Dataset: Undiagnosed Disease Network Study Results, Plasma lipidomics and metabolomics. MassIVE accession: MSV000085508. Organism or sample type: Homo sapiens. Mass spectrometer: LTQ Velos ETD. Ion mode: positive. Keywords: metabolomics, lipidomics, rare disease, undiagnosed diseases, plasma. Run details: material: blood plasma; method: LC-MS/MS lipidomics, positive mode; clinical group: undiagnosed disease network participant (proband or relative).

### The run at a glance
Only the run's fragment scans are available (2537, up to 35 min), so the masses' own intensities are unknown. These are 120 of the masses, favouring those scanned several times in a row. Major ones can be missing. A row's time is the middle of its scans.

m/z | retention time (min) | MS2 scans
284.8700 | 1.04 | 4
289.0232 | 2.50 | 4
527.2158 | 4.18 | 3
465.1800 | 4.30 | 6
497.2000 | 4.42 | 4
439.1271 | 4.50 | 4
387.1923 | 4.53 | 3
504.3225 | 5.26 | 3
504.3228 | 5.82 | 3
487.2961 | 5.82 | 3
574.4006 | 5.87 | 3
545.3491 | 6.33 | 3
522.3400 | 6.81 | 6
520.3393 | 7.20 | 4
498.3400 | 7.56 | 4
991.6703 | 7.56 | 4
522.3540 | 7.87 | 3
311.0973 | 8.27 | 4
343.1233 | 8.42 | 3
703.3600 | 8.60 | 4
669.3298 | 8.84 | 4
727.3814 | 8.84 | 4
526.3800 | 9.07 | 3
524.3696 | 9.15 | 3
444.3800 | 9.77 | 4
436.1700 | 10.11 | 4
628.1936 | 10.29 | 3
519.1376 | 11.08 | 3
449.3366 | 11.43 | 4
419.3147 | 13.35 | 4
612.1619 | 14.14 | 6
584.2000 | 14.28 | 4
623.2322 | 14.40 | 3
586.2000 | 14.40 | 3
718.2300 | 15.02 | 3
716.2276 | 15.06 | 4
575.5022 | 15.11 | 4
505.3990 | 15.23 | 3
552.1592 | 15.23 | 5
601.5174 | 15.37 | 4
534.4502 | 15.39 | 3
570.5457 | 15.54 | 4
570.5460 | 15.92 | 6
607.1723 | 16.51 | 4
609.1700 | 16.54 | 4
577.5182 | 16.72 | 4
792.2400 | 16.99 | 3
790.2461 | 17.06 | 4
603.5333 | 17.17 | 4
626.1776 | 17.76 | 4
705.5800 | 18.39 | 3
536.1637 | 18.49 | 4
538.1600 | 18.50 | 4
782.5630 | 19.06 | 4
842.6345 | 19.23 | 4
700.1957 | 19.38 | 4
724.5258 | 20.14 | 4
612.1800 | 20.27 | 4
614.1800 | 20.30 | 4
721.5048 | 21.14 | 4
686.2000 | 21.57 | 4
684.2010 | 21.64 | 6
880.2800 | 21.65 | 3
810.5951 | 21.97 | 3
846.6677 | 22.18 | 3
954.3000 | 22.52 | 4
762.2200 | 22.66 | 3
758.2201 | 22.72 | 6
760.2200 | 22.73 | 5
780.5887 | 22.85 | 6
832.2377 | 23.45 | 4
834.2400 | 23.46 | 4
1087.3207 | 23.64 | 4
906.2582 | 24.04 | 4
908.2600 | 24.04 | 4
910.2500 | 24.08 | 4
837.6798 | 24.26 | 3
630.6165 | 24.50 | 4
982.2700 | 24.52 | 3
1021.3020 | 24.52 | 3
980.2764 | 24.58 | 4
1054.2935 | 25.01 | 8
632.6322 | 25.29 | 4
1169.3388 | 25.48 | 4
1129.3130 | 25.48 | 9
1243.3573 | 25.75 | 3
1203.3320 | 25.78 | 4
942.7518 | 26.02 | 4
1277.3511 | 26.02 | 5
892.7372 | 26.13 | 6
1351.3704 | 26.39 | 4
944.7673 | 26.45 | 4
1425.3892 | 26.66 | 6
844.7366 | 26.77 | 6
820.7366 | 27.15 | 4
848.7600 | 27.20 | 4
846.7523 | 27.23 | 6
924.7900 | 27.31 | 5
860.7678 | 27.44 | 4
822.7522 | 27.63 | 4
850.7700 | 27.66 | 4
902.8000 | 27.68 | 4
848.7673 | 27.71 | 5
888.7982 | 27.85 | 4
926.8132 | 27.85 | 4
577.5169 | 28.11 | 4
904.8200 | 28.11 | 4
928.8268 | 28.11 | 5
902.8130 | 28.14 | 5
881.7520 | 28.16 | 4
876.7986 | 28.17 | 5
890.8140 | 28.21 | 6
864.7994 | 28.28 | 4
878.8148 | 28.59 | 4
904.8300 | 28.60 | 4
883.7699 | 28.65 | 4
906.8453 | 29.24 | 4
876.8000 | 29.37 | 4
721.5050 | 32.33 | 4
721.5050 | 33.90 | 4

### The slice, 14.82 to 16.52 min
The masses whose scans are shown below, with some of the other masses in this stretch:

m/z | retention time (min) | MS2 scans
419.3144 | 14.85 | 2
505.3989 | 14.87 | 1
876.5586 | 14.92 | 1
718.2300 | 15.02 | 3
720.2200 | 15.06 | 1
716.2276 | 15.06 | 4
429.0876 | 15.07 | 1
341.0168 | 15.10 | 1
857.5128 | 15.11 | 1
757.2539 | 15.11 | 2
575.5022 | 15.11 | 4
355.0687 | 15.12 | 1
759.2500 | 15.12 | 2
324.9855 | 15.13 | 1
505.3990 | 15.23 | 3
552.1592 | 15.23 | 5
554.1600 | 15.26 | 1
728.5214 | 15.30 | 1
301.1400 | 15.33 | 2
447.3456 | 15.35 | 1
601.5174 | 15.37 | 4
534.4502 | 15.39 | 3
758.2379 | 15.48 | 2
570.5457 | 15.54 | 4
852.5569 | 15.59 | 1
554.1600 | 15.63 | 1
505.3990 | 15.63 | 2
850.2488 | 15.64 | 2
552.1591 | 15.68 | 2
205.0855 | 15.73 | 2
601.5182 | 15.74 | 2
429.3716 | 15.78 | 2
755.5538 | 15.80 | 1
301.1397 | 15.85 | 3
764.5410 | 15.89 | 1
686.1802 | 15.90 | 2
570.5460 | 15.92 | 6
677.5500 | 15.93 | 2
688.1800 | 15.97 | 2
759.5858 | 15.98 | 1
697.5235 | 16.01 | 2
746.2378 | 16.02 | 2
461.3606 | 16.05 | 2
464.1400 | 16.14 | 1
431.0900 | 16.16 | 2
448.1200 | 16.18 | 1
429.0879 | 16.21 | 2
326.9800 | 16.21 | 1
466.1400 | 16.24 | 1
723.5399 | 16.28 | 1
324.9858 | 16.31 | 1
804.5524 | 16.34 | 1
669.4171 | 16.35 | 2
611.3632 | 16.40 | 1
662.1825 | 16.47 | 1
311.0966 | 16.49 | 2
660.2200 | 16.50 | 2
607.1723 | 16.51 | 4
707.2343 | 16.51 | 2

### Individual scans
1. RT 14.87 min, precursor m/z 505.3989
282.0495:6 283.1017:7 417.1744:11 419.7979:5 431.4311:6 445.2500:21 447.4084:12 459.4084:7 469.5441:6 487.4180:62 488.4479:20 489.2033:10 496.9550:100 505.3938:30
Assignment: Best ion formula, uncertain: C30H53N2O4+. This scan alone may not settle the call. Some main peaks are unassigned, so the spectrum may be mixed.

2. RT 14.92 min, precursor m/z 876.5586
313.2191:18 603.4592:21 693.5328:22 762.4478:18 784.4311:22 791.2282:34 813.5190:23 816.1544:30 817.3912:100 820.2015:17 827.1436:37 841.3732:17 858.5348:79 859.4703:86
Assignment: Best ion formula, uncertain: C45H83NO13P+. This scan alone may not settle the call. Some main peaks are unassigned, so the spectrum may be mixed.

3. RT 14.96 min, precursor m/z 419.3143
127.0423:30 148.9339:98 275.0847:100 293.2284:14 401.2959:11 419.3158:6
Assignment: Ion formula C26H43O4+; adduct and structure open. This scan alone may not settle the call. Some main peaks are unassigned, so the spectrum may be mixed.

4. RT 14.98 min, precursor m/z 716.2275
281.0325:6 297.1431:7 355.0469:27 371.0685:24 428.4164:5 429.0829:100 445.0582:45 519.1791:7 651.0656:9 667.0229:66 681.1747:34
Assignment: Reads as siloxane background ion. This scan alone may not settle the call.

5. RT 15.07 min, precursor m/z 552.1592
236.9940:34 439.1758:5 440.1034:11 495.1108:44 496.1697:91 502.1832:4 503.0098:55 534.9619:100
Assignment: Reads as siloxane background ion. This scan alone may not settle the call.

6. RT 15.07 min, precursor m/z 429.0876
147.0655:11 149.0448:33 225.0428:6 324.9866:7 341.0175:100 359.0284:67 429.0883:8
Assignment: Reads as siloxane background ion.

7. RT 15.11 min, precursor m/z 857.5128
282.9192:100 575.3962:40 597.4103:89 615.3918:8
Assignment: Ion formula C43H79NaO13P+; adduct and structure open. This scan alone may not settle the call.

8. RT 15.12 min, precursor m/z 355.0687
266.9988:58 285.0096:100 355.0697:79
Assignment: Reads as siloxane background ion.

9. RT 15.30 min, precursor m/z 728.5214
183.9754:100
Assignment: Best ion formula, uncertain: C40H75NO8P+. This scan alone may not settle the call.

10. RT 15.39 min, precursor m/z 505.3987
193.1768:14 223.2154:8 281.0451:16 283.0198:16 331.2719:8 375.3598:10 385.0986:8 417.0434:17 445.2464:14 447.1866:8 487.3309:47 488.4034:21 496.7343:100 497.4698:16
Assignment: Best ion formula, uncertain: C30H53N2O4+. This scan alone may not settle the call. Some main peaks are unassigned, so the spectrum may be mixed.

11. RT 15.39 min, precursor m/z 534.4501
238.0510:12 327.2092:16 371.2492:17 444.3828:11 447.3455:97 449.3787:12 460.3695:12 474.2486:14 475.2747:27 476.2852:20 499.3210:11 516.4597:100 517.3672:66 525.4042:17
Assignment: Best ion formula, uncertain: C33H60NO4+. Some main peaks are unassigned, so the spectrum may be mixed.

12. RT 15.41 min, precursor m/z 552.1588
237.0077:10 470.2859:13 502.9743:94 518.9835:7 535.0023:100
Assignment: Reads as siloxane background ion. This scan alone may not settle the call.

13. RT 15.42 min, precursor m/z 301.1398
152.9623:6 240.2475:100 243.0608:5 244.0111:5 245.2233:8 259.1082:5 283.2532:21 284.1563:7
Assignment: Ion formula C16H22NaO4+; adduct and structure open. Another ion of the same compound would help confirm this.

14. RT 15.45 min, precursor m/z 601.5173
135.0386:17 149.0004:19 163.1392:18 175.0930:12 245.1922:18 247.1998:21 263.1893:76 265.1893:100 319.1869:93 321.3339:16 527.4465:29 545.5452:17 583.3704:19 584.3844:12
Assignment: Best ion formula, uncertain: C39H69O4+. This scan alone may not settle the call. Some main peaks are unassigned, so the spectrum may be mixed.

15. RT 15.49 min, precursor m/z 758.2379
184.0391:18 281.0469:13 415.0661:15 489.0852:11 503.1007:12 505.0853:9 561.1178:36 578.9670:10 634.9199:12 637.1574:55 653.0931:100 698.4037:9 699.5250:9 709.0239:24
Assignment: Reads as siloxane background ion. This scan alone may not settle the call.

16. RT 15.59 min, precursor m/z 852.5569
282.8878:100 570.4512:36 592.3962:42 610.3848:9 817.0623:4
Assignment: Best ion formula, uncertain: C43H83NO13P+. Another ion of the same compound would help confirm this. Some main peaks are unassigned, so the spectrum may be mixed.

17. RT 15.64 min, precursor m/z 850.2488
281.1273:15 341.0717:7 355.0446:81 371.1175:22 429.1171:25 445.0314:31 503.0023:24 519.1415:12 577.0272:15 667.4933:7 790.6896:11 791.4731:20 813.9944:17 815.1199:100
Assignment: Reads as siloxane background ion. This scan alone may not settle the call.

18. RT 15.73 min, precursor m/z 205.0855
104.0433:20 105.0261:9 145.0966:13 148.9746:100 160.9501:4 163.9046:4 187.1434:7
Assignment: Best ion formula, uncertain: C12H13O3+. This scan alone may not settle the call. Some main peaks are unassigned, so the spectrum may be mixed.

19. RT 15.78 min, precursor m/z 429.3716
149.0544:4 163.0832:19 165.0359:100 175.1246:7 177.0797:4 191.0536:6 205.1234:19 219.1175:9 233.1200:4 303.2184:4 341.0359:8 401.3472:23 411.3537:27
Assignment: Ion formula C29H49O2+; adduct and structure open. This scan alone may not settle the call. Some main peaks are unassigned, so the spectrum may be mixed.

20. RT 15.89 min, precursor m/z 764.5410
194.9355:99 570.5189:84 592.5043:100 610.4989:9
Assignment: Best ion formula, uncertain: C40H79NO10P+. This scan alone may not settle the call.
Annotated peaks: m/z 592.5043 C33H71NO5P+ (C7H8O5 lost)

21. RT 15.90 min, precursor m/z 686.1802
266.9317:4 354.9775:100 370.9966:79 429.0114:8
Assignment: Reads as siloxane background ion. This scan alone may not settle the call.

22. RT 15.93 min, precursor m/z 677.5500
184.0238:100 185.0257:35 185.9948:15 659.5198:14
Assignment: Reads as inorganic or metal-containing ion. This scan alone may not settle the call.

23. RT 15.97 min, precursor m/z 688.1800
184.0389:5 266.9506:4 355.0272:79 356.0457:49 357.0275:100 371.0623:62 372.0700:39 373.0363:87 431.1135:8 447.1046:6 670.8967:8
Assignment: Reads as siloxane background ion. This scan alone may not settle the call.

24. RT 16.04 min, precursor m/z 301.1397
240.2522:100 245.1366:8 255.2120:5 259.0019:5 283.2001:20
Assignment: Ion formula C16H22NaO4+; adduct and structure open. Another ion of the same compound would help confirm this.

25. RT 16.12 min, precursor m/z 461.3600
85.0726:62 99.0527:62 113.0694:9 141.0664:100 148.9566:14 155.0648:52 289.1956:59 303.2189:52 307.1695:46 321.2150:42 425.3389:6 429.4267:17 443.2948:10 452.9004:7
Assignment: Best ion formula, uncertain: C29H49O4+. This scan alone may not settle the call. Some main peaks are unassigned, so the spectrum may be mixed.

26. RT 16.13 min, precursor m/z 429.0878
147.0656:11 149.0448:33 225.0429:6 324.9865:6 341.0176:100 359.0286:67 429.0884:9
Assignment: Reads as siloxane background ion.

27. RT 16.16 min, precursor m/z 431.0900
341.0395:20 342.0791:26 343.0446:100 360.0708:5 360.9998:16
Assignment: Reads as inorganic or metal-containing ion. This scan alone may not settle the call.

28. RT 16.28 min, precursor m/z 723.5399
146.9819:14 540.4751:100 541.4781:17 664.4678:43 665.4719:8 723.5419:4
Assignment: Tentatively the lipid SM 34:2;O2 (C39H77N2O6P, [M+Na]+).
Annotated peaks: m/z 146.9819 C2H5NaO4P+; m/z 664.4678 C36H68NNaO6P+ (C3H9N lost); m/z 723.5419 precursor

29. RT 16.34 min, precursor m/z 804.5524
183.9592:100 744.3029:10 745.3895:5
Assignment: Best ion formula, uncertain: C46H79NO8P+. Some main peaks are unassigned, so the spectrum may be mixed.

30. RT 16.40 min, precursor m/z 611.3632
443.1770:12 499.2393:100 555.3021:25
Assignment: Best ion formula, uncertain: C40H52O3P+.
Possible structures for C40H51O3P [M+H]+ (probability): CC(C)(C)c1ccc(OP(Oc2ccc(-c3ccccc3)cc2)Oc2ccc(C(C)(C)C)cc2C(C)(C)C)c(C(C)(C)C)c1 (in silico): 0.10; other: 0.90
Annotated peaks: m/z 443.1770 C28H28O3P+ (C12H24 lost); m/z 499.2393 C32H36O3P+ (C8H16 lost); m/z 555.3021 C36H44O3P+ (C4H8 lost)

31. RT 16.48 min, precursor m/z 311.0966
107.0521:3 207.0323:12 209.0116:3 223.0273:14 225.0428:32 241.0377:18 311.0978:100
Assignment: Reads as siloxane background ion.

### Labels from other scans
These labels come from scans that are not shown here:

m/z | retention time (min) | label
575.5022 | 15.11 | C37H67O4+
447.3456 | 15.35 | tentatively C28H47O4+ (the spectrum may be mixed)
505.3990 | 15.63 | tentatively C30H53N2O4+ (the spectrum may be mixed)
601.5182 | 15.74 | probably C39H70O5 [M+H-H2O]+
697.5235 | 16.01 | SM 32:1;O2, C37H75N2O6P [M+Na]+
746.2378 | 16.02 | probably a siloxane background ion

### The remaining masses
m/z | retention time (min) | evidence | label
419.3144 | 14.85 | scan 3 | probably C26H43O4+ (the spectrum may be mixed)
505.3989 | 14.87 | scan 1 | tentatively C30H53N2O4+ (the spectrum may be mixed)
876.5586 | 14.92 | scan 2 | tentatively C45H83NO13P+ (the spectrum may be mixed)
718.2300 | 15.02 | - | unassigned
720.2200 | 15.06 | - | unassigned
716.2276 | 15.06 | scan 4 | probably a siloxane background ion
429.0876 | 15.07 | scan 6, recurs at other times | probably a siloxane background ion (perhaps background, or a peak's tail)
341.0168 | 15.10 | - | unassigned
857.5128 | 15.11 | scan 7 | probably C43H79NaO13P+
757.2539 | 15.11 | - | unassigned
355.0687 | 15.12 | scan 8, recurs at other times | probably a siloxane background ion (perhaps background, or a peak's tail)
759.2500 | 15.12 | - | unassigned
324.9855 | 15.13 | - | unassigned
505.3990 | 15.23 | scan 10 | tentatively C30H53N2O4+ (the spectrum may be mixed)
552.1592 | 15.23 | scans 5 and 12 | probably a siloxane background ion
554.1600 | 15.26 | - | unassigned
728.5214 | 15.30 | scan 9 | tentatively C40H75NO8P+
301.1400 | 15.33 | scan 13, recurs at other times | probably C16H22NaO4+ (perhaps background, or a peak's tail)
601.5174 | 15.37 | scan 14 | tentatively C39H69O4+ (the spectrum may be mixed)
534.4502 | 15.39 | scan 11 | tentatively C33H60NO4+ (the spectrum may be mixed)
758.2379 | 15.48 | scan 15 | probably a siloxane background ion
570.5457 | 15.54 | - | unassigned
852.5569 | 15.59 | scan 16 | tentatively C43H83NO13P+ (the spectrum may be mixed)
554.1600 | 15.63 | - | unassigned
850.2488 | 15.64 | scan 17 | probably a siloxane background ion
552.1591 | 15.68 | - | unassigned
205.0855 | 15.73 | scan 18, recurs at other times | tentatively C12H13O3+ (the spectrum may be mixed) (perhaps background, or a peak's tail)
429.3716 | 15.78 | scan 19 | probably C29H49O2+ (the spectrum may be mixed)
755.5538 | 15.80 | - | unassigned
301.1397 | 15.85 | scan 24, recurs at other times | probably C16H22NaO4+ (perhaps background, or a peak's tail)
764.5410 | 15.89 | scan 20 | tentatively C40H79NO10P+
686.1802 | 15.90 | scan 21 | probably a siloxane background ion
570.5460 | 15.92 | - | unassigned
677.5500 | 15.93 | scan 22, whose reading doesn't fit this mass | unassigned
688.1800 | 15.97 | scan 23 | probably a siloxane background ion
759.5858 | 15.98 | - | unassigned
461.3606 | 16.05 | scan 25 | tentatively C29H49O4+ (the spectrum may be mixed)
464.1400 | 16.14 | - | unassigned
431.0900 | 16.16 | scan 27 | probably an inorganic or metal-containing ion
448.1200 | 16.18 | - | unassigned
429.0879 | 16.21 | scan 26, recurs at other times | probably a siloxane background ion (perhaps background, or a peak's tail)
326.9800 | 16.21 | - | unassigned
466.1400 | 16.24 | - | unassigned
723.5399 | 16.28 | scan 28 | tentatively SM 34:2;O2, C39H77N2O6P [M+Na]+
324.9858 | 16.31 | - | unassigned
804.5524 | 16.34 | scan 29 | tentatively C46H79NO8P+ (the spectrum may be mixed)
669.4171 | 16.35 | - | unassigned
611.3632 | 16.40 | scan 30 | tentatively C40H52O3P+
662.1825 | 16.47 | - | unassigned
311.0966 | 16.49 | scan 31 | probably a siloxane background ion
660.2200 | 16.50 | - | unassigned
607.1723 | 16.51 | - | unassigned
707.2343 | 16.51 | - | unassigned